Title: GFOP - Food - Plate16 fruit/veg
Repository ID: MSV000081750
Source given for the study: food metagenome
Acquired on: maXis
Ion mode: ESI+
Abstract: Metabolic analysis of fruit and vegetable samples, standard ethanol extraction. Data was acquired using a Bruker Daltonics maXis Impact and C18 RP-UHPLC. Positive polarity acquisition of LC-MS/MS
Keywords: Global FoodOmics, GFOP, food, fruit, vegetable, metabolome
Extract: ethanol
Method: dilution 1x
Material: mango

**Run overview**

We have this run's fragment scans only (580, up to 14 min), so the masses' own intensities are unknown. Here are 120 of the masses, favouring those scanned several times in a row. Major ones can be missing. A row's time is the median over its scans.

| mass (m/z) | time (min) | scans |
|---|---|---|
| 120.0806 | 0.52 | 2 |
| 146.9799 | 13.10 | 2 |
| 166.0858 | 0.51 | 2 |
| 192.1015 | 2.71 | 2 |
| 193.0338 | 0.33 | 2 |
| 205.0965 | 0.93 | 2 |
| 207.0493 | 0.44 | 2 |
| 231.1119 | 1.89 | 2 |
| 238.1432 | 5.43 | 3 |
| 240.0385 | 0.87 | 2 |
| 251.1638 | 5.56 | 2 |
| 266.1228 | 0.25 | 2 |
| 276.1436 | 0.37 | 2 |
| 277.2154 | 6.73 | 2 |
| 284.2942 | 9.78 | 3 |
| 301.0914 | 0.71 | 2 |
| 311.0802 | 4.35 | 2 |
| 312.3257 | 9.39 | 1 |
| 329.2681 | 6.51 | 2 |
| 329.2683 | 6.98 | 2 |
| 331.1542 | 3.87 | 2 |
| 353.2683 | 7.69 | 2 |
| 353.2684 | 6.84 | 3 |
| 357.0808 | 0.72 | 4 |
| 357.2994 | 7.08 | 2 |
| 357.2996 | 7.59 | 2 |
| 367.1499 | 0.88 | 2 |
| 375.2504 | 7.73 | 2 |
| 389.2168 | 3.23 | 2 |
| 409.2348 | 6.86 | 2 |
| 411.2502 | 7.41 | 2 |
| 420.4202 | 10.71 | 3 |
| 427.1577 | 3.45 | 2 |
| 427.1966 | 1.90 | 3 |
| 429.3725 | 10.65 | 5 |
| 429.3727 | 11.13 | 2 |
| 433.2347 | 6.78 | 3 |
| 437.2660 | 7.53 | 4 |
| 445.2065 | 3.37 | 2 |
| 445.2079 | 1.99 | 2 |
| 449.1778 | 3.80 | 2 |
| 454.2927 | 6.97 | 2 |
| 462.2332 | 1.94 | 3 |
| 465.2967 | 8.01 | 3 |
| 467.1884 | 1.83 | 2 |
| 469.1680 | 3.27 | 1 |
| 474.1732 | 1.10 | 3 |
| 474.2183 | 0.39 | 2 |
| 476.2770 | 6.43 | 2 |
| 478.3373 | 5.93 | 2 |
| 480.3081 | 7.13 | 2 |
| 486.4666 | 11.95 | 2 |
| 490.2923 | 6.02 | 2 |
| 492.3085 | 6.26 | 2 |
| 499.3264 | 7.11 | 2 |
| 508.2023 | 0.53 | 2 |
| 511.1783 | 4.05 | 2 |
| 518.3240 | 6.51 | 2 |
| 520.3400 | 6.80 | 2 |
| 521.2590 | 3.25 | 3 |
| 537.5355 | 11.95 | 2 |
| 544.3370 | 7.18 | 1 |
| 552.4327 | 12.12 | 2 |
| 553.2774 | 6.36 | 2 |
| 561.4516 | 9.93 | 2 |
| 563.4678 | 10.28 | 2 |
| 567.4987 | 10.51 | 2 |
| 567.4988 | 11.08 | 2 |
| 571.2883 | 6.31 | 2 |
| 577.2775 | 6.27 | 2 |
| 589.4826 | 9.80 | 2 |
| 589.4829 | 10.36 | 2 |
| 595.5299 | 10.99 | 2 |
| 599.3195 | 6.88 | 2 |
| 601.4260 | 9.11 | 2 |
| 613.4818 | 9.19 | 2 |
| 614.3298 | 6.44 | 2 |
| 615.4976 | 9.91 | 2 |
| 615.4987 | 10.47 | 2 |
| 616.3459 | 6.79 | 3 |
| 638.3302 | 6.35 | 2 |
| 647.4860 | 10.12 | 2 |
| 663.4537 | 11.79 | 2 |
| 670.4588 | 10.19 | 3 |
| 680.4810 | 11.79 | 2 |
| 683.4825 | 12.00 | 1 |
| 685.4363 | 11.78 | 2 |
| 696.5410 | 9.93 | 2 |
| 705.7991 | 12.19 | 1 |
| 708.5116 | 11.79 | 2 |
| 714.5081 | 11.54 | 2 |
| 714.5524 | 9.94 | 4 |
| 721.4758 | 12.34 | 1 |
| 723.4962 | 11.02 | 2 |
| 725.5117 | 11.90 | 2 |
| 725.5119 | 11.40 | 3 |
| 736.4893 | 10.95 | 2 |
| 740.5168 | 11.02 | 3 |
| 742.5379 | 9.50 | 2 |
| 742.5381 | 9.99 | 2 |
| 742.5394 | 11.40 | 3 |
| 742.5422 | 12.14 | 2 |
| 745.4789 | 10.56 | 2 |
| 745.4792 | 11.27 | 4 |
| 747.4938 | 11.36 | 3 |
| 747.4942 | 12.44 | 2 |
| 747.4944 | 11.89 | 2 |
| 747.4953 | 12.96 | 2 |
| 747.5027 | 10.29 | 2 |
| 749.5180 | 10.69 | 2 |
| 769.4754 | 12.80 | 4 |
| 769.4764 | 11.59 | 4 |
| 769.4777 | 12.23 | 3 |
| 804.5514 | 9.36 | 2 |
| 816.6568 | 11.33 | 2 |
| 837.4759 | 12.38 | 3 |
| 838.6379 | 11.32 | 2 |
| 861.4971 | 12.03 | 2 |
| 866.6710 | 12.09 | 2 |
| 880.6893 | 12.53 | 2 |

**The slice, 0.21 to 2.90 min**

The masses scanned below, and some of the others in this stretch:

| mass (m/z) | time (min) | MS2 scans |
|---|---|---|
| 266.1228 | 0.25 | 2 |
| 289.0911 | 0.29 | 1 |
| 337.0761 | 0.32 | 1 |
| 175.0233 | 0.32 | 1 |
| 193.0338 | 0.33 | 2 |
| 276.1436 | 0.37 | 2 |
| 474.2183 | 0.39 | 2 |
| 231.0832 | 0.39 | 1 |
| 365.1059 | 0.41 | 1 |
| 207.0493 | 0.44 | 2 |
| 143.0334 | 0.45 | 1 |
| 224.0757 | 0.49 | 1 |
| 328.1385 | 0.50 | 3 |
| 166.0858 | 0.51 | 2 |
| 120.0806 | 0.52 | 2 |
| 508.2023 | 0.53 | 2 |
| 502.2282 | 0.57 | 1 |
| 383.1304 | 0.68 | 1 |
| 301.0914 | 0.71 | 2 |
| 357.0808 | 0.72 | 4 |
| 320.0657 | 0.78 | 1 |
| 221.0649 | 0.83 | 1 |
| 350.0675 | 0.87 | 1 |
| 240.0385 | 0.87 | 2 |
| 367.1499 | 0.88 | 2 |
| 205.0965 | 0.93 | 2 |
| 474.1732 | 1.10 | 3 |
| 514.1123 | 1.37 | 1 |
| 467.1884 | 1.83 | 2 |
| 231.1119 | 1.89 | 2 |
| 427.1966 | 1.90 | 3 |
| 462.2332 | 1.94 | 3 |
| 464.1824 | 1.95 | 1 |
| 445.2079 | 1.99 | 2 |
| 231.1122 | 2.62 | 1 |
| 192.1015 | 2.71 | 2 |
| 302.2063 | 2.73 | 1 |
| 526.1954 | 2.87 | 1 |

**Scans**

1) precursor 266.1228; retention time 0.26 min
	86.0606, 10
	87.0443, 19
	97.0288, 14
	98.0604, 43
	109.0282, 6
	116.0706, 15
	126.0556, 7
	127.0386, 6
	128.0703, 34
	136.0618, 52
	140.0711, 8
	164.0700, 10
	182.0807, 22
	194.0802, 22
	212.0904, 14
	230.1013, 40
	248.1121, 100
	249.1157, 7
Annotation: Ion C10H20NO7+, likely [M+H]+ of C10H19NO7; structure open.
Ranked candidates for C10H19NO7 [M+H]+: 1-[(3-carboxypropyl)amino]-1-deoxy-fructofuranose, O=C(O)CCCNCC1(O)OC(CO)C(O)C1O: 0.19; O=C(O)CCCNCC1(O)OCC(O)C(O)C1O: 0.07; O=CC(NCCCC(=O)O)C(O)C(O)C(O)CO (in silico): 0.04; O=C(O)CCCNC1C(O)OC(CO)C(O)C1O: 0.04; not listed: 0.66
Peak assignments: 86.0606: C4H8NO+; 87.0443: C4H7O2+; 97.0288: C5H5O2+; 98.0604: C5H8NO+; 109.0282: C6H5O2+; 116.0706: C5H10NO2+; 126.0556: C6H8NO2+; 127.0386: C6H7O3+; 128.0703: C6H10NO2+; 140.0711: C7H10NO2+; 164.0700: C9H10NO2+; 182.0807: C9H12NO3+; 194.0802: C10H12NO3+; 212.0904: C10H14NO4+; 230.1013: C10H16NO5+; 248.1121: C10H18NO6+

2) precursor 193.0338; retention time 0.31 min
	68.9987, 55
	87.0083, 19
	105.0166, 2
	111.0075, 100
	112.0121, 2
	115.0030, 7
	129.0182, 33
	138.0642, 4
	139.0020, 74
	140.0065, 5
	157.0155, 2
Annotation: C6H8O7, seen as [M+H]+. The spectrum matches Citric acid, O=C(O)CC(O)(CC(=O)O)C(=O)O (MSI level 2).
Peak assignments: 87.0083: C3H3O3+; 111.0075: C5H3O3+; 115.0030: C4H3O4+; 129.0182: C5H5O4+

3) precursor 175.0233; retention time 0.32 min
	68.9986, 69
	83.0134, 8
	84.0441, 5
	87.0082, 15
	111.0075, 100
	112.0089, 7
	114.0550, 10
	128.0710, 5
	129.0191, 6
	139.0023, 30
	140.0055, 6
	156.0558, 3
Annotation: Elutes with scan 2, and together they fit one molecule, C6H8O7, as [M+H]+ there and [M+H-H2O]+ here. [M+H-H2O]+ of C6H8O7; best candidate, uncertain: Citric acid, O=C(O)CC(O)(CC(=O)O)C(=O)O. Another ion of the same compound would help confirm this.
Peak assignments: 83.0134: C4H3O2+; 87.0082: C3H3O3+; 111.0075: C5H3O3+

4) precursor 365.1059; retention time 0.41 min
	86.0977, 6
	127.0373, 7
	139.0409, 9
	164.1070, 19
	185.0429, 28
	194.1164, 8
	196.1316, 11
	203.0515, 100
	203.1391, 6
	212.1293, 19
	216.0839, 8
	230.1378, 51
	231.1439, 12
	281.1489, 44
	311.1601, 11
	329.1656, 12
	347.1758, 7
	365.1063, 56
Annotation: Best ion formula, uncertain: C12H22NaO11+.

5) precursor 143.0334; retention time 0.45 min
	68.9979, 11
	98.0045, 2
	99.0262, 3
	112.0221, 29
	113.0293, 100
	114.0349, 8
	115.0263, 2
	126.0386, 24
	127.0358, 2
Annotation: Best ion formula, uncertain: C6H7O4+. May be an in-source fragment. Much of the strong signal is not assigned to this ion.

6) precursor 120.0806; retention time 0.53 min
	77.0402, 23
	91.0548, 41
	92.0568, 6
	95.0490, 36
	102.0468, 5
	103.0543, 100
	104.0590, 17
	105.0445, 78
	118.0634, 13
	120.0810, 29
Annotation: The ion is C8H10N+. May be an in-source fragment.

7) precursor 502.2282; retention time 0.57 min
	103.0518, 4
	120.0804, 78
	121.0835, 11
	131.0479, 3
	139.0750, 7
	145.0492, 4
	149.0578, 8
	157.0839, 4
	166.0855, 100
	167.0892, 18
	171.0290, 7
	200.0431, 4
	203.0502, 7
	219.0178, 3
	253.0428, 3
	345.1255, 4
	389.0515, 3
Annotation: Small ions: 171.0290 C7H7O5+, 120.0804 C8H10N+. Possible markers: 120.0804 (phenylalanine immonium). No formula scored well. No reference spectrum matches.

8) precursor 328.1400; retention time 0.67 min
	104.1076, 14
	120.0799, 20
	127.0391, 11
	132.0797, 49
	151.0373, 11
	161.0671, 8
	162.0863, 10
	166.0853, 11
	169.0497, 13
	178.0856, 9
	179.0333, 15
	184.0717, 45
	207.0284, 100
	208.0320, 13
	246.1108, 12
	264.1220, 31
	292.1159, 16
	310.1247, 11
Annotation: Small ions: 127.0391 C6H7O3+, 120.0799 C8H10N+, 104.1076 C5H14NO+. Possible markers: 120.0799 (phenylalanine immonium). No formula scored well. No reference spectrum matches.

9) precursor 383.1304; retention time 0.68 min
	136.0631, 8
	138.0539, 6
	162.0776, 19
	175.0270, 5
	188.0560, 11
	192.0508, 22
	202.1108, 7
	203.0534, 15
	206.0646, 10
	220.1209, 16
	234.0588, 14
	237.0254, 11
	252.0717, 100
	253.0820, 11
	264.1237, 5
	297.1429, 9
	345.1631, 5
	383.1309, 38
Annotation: Best ion formula, uncertain: C14H19N6O7+.
Peak assignments: 138.0539: C7H8NO2+; 162.0776: C7H8N5+; 203.0534: C6H9N3O5+•; 220.1209: C12H16N2O2+•; 234.0588: C6H10N4O6+•; 237.0254: C8H5N4O5+; 252.0717: C9H10N5O4+; 383.1309: C14H19N6O7+ precursor

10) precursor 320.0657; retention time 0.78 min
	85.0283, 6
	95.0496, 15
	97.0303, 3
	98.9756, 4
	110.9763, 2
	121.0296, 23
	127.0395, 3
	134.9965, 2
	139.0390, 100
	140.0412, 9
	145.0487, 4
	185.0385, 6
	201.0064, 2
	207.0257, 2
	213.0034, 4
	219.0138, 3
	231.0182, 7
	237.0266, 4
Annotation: Small ions: 139.0390 C7H7O3+, 95.0496 C6H7O+, 85.0283 C4H5O2+. No formula scored well. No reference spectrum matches.

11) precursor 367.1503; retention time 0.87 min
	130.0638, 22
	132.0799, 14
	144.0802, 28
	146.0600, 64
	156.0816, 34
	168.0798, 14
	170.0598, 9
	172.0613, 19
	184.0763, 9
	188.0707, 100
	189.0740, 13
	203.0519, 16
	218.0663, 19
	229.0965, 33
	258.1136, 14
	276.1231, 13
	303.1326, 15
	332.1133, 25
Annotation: [M+H]+ of C17H22N2O7, probably 1-beta-D-Glucopyranosyl-L-tryptophan, NC(Cc1cn(C2OC(CO)C(O)C(O)C2O)c2ccccc12)C(=O)O.
Ranked candidates for C17H22N2O7 [M+H]+: 1-beta-D-Glucopyranosyl-L-tryptophan, NC(Cc1cn(C2OC(CO)C(O)C(O)C2O)c2ccccc12)C(=O)O: 0.71; Tryptophan 2-C-mannoside, NC(Cc1c(C2OC(CO)C(O)C(O)C2O)[nH]c2ccccc12)C(=O)O: 0.09; not listed: 0.20
Peak assignments: 132.0799: C9H10N+; 144.0802: C10H10N+; 146.0600: C9H8NO+; 156.0816: C11H10N+; 168.0798: C12H10N+; 170.0598: C11H8NO+; 184.0763: C12H10NO+; 188.0707: C11H10NO2+; 218.0663: C8H12NO6+; 229.0965: C13H13N2O2+; 276.1231: C15H18NO4+; 303.1326: C16H19N2O4+; 332.1133: C17H18NO6+

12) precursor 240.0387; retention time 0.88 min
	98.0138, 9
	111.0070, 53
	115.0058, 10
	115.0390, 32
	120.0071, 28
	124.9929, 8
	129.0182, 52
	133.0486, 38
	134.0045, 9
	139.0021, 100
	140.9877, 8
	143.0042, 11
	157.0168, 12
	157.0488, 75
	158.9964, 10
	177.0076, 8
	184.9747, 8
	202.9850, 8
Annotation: Small ions: 111.0070 C5H3O3+. No formula scored well. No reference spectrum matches.

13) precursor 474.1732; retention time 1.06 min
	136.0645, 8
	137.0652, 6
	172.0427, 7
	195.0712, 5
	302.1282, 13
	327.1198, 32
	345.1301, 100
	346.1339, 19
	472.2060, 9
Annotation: [M+H]+ of C20H23N7O7, probably Folinic acid, Nc1nc(=O)c2c([nH]1)NCC(CNc1ccc(C(=O)NC(CCC(=O)O)C(=O)O)cc1)N2C=O.
Ranked candidates for C20H23N7O7 [M+H]+: Folinic acid, Nc1nc(=O)c2c([nH]1)NCC(CNc1ccc(C(=O)NC(CCC(=O)O)C(=O)O)cc1)N2C=O: 0.71; CN1C(=O)c2nc(N)nc(=O)n2CC1CNc1ccc(C(=O)NC(CCC(=O)O)C(=O)O)cc1: 0.05; 10-Formyltetrahydrofolate, Nc1nc2c(c(=O)[nH]1)NC(CN(C=O)c1ccc(C(=O)NC(CCC(=O)O)C(=O)O)cc1)CN2: 0.03; not listed: 0.21
Peak assignments: 195.0712: C4H11N4O5+; 345.1301: C15H17N6O4+

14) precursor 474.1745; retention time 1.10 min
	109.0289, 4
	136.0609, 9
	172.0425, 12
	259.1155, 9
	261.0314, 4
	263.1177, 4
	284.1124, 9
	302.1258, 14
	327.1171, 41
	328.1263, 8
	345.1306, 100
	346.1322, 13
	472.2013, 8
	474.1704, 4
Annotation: [M+H]+ of C20H23N7O7, probably Folinic acid, Nc1nc(=O)c2c([nH]1)NCC(CNc1ccc(C(=O)NC(CCC(=O)O)C(=O)O)cc1)N2C=O.
Ranked candidates for C20H23N7O7 [M+H]+: Folinic acid, Nc1nc(=O)c2c([nH]1)NCC(CNc1ccc(C(=O)NC(CCC(=O)O)C(=O)O)cc1)N2C=O: 0.73; CN1C(=O)c2nc(N)nc(=O)n2CC1CNc1ccc(C(=O)NC(CCC(=O)O)C(=O)O)cc1: 0.05; 10-Formyltetrahydrofolate, Nc1nc2c(c(=O)[nH]1)NC(CN(C=O)c1ccc(C(=O)NC(CCC(=O)O)C(=O)O)cc1)CN2: 0.03; not listed: 0.19
Peak assignments: 109.0289: C6H5O2+; 259.1155: C8H15N6O4+; 263.1177: C17H15N2O+; 345.1306: C15H17N6O4+; 474.1704: C20H24N7O7+ precursor

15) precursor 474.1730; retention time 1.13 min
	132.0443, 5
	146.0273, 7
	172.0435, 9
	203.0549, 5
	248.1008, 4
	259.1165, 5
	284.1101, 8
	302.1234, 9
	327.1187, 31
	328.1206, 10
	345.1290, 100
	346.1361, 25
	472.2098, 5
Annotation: [M+H]+ of C20H23N7O7, probably Folinic acid, Nc1nc(=O)c2c([nH]1)NCC(CNc1ccc(C(=O)NC(CCC(=O)O)C(=O)O)cc1)N2C=O. Likely class: Carboxylic acids and derivatives.
Ranked candidates for C20H23N7O7 [M+H]+: Folinic acid, Nc1nc(=O)c2c([nH]1)NCC(CNc1ccc(C(=O)NC(CCC(=O)O)C(=O)O)cc1)N2C=O: 0.73; CN1C(=O)c2nc(N)nc(=O)n2CC1CNc1ccc(C(=O)NC(CCC(=O)O)C(=O)O)cc1: 0.05; 10-Formyltetrahydrofolate, Nc1nc2c(c(=O)[nH]1)NC(CN(C=O)c1ccc(C(=O)NC(CCC(=O)O)C(=O)O)cc1)CN2: 0.03; not listed: 0.19
Peak assignments: 132.0443: C8H6NO+; 203.0549: C8H11O6+; 259.1165: C12H19O6+; 284.1101: C9H14N7O4+; 345.1290: C15H17N6O4+; 346.1361: C12H20N5O7+

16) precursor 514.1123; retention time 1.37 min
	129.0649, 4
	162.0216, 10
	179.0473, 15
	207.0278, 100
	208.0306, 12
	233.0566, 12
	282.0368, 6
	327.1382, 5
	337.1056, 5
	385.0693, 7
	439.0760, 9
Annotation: Best ion formula, uncertain: C20H24N3O11S+. Likely class: Carboxylic acids and derivatives.
Peak assignments: 162.0216: C5H8NO3S+; 207.0278: C10H7O5+; 233.0566: C11H9N2O4+; 385.0693: C15H17N2O8S+

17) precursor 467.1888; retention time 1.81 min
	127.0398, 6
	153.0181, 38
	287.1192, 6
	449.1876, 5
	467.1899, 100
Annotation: Ion C21H32NaO10+, likely [M+Na]+ of C21H32O10; structure open. This scan alone may not settle the call.
Peak assignments: 153.0181: C7H5O4+; 467.1899: C21H32NaO10+ precursor

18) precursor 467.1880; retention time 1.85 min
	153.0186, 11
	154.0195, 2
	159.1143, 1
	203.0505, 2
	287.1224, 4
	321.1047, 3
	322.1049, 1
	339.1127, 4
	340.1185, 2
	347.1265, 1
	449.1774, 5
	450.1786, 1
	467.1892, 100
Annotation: Best ion formula, uncertain: C21H32NaO10+. This scan alone may not settle the call.

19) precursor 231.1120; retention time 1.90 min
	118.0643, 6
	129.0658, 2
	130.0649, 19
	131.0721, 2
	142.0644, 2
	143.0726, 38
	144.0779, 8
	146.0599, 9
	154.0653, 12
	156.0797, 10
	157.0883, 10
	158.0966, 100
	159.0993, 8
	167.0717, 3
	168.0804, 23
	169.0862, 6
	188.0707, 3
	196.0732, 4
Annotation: [M+H]+ of Tetrahydroharman-3-carboxylic acid (C13H14N2O2); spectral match. CC1NC(C(=O)O)Cc2c1[nH]c1ccccc21.
Peak assignments: 118.0643: C8H8N+; 130.0649: C9H8N+ indolylmethyl (quinolinium); 142.0644: C10H8N+; 143.0726: C10H9N+•; 146.0599: C9H8NO+; 154.0653: C11H8N+; 156.0797: C11H10N+; 158.0966: C11H12N+; 168.0804: C12H10N+; 188.0707: C11H10NO2+

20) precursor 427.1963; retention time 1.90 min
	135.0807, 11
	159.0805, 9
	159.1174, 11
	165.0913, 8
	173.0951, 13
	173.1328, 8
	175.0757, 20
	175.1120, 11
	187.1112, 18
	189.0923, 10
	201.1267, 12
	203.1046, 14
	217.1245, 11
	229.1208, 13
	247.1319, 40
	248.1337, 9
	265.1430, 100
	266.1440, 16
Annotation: Ion C21H31O9+, likely [M+H]+ of C21H30O9; structure open.
Peak assignments: 135.0807: C9H11O+; 159.0805: C11H11O+; 159.1174: C12H15+; 165.0913: C10H13O2+; 173.0951: C12H13O+; 173.1328: C13H17+; 175.0757: C11H11O2+; 175.1120: C12H15O+; 187.1112: C13H15O+; 201.1267: C14H17O+; 229.1208: C15H17O2+; 247.1319: C15H19O3+; 265.1430: C15H21O4+

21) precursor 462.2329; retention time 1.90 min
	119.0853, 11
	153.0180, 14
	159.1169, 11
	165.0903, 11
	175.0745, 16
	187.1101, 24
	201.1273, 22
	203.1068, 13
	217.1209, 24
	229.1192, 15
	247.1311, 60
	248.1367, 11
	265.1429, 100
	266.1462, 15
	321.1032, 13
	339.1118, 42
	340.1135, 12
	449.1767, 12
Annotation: Best ion formula, uncertain: C21H36NO10+. Another ion of the same compound would help confirm this.
Peak assignments: 119.0853: C9H11+; 153.0180: C7H5O4+; 159.1169: C12H15+; 165.0903: C10H13O2+; 175.0745: C11H11O2+; 201.1273: C14H17O+; 203.1068: C13H15O2+; 217.1209: C14H17O2+; 265.1429: C15H21O4+

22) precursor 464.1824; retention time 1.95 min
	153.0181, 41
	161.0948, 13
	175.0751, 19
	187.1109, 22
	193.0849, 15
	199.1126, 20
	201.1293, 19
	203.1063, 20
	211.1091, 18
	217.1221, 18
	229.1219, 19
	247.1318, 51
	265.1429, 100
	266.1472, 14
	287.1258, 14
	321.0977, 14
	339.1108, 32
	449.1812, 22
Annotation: Tentative formulas, best first: C25H26N3O6+ 0.13. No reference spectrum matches.

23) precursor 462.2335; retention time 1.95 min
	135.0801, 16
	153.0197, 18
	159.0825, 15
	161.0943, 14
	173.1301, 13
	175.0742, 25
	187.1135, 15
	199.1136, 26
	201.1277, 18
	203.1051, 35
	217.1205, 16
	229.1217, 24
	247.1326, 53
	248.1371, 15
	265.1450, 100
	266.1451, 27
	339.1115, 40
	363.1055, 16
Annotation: Best ion formula, uncertain: C21H36NO10+. Another ion of the same compound would help confirm this.

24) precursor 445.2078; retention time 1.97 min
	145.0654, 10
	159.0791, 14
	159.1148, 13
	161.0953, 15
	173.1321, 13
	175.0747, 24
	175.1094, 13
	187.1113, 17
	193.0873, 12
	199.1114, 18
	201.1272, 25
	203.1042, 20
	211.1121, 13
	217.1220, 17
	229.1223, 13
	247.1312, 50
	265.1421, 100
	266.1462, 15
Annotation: Likely dihydrophaseic acid 4-O-glucoside, CC(C=CC1(O)C2(C)COC1(C)CC(OC1OC(CO)C(O)C(O)C1O)C2)=CC(=O)O or a close isomer (C21H32O10, [M+H]+).
Peak assignments: 145.0654: C10H9O+; 161.0953: C11H13O+; 173.1321: C13H17+; 175.0747: C11H11O2+; 187.1113: C13H15O+; 199.1114: C14H15O+; 201.1272: C14H17O+; 211.1121: C15H15O+; 217.1220: C14H17O2+; 229.1223: C15H17O2+; 265.1421: C15H21O4+

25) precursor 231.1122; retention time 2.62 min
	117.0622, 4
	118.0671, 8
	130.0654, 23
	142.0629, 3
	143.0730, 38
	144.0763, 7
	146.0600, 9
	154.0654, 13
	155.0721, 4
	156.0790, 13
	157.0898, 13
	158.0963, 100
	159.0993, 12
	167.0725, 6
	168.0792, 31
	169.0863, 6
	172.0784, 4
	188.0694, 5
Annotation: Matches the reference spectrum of Tetrahydroharman-3-carboxylic acid. Formula C13H14N2O2, ion [M+H]+, structure CC1NC(C(=O)O)Cc2c1[nH]c1ccccc21. A positional isomer or stereoisomer could give the same spectrum.
Peak assignments: 130.0654: C9H8N+ indolylmethyl (quinolinium); 143.0730: C10H9N+•; 146.0600: C9H8NO+; 154.0654: C11H8N+; 158.0963: C11H12N+; 188.0694: C11H10NO2+

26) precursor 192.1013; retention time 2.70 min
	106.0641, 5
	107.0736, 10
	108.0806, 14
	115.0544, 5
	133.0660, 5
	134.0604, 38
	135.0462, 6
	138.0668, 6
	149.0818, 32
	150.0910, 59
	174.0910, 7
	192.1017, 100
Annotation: The ion is C11H14NO2+.
Peak assignments: 106.0641: C7H8N+; 107.0736: C7H9N+•; 108.0806: C7H10N+; 115.0544: C9H7+; 134.0604: C8H8NO+; 138.0668: C8H10O2+•; 150.0910: C9H12NO+; 174.0910: C11H12NO+; 192.1017: C11H14NO2+ precursor

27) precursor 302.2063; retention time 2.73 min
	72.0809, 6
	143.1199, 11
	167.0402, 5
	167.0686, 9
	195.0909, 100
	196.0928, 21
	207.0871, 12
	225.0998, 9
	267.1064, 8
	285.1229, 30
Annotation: Ion C14H28N3O4+, likely [M+H]+ of C14H27N3O4; structure open. Much of the strong signal is not assigned to this ion.

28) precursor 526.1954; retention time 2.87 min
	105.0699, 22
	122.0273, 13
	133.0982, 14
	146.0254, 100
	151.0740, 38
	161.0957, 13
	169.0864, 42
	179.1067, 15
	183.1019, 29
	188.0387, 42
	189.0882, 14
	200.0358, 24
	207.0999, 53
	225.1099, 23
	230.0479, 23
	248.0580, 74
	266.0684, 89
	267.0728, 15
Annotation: Small ions: 169.0864 C9H13O3+, 105.0699 C8H9+. No formula scored well. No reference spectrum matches.

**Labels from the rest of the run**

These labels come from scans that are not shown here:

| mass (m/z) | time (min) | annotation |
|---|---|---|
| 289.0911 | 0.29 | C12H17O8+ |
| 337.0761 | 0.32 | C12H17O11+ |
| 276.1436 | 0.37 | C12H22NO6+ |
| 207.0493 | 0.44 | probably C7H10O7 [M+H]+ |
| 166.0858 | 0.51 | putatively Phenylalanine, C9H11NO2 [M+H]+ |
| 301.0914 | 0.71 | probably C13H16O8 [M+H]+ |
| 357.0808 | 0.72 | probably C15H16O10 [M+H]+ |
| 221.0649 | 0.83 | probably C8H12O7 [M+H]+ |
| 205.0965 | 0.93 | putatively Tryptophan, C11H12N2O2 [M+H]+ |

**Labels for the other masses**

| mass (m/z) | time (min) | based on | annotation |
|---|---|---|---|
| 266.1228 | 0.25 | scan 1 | probably C10H19NO7 [M+H]+ |
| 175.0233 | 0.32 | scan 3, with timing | probably [M+H-H2O]+ of the molecule that gives 193.0338 (putatively Citric acid) |
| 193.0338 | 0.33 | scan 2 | putatively Citric acid, C6H8O7 [M+H]+ |
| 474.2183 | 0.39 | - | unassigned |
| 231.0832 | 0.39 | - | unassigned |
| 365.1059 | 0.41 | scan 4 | tentatively C12H22NaO11+ |
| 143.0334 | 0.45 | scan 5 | tentatively C6H7O4+ (the spectrum may be mixed) |
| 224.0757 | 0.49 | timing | probably [M+NH4]+ of the molecule that gives 207.0493 (C7H10O7) |
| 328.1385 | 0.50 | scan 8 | unassigned |
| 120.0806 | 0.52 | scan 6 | probably C8H10N+ |
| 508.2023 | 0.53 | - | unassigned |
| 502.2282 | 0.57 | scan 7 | unassigned |
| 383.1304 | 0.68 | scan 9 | tentatively C14H19N6O7+ |
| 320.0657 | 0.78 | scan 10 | unassigned |
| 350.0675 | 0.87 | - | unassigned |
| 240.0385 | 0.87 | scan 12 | unassigned |
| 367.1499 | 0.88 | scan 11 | likely 1-beta-D-Glucopyranosyl-L-tryptophan, C17H22N2O7 [M+H]+ |
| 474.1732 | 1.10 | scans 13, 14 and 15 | likely Folinic acid, C20H23N7O7 [M+H]+ |
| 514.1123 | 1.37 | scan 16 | tentatively C20H24N3O11S+ |
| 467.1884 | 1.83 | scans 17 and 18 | probably C21H32O10 [M+Na]+ |
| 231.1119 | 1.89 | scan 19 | putatively Tetrahydroharman-3-carboxylic acid, C13H14N2O2 [M+H]+ |
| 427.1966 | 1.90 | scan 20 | probably C21H30O9 [M+H]+ |
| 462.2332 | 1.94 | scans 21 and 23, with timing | probably [M+NH4]+ of the molecule that gives 445.2079 (likely dihydrophaseic acid 4-O-glucoside or an isomer) |
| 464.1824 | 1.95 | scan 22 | unassigned |
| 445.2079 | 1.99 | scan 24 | likely dihydrophaseic acid 4-O-glucoside or an isomer, C21H32O10 [M+H]+ |
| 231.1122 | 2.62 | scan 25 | putatively Tetrahydroharman-3-carboxylic acid, C13H14N2O2 [M+H]+ |
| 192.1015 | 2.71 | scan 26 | C11H14NO2+ |
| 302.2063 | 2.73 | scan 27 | probably C14H27N3O4 [M+H]+ (the spectrum may be mixed) |
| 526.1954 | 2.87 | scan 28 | unassigned |

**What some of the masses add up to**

- At 0.33 min, 2 masses probably come from one molecule, putatively Citric acid (C6H8O7): 193.0338 [M+H]+ and 175.0233 [M+H-H2O]+.
- At 0.44 min, 2 masses probably come from one molecule, C7H10O7: 207.0493 [M+H]+ and 224.0757 [M+NH4]+.
- At 1.99 min, 2 masses probably come from one molecule, likely dihydrophaseic acid 4-O-glucoside or an isomer (C21H32O10): 445.2079 [M+H]+ and 462.2332 [M+NH4]+.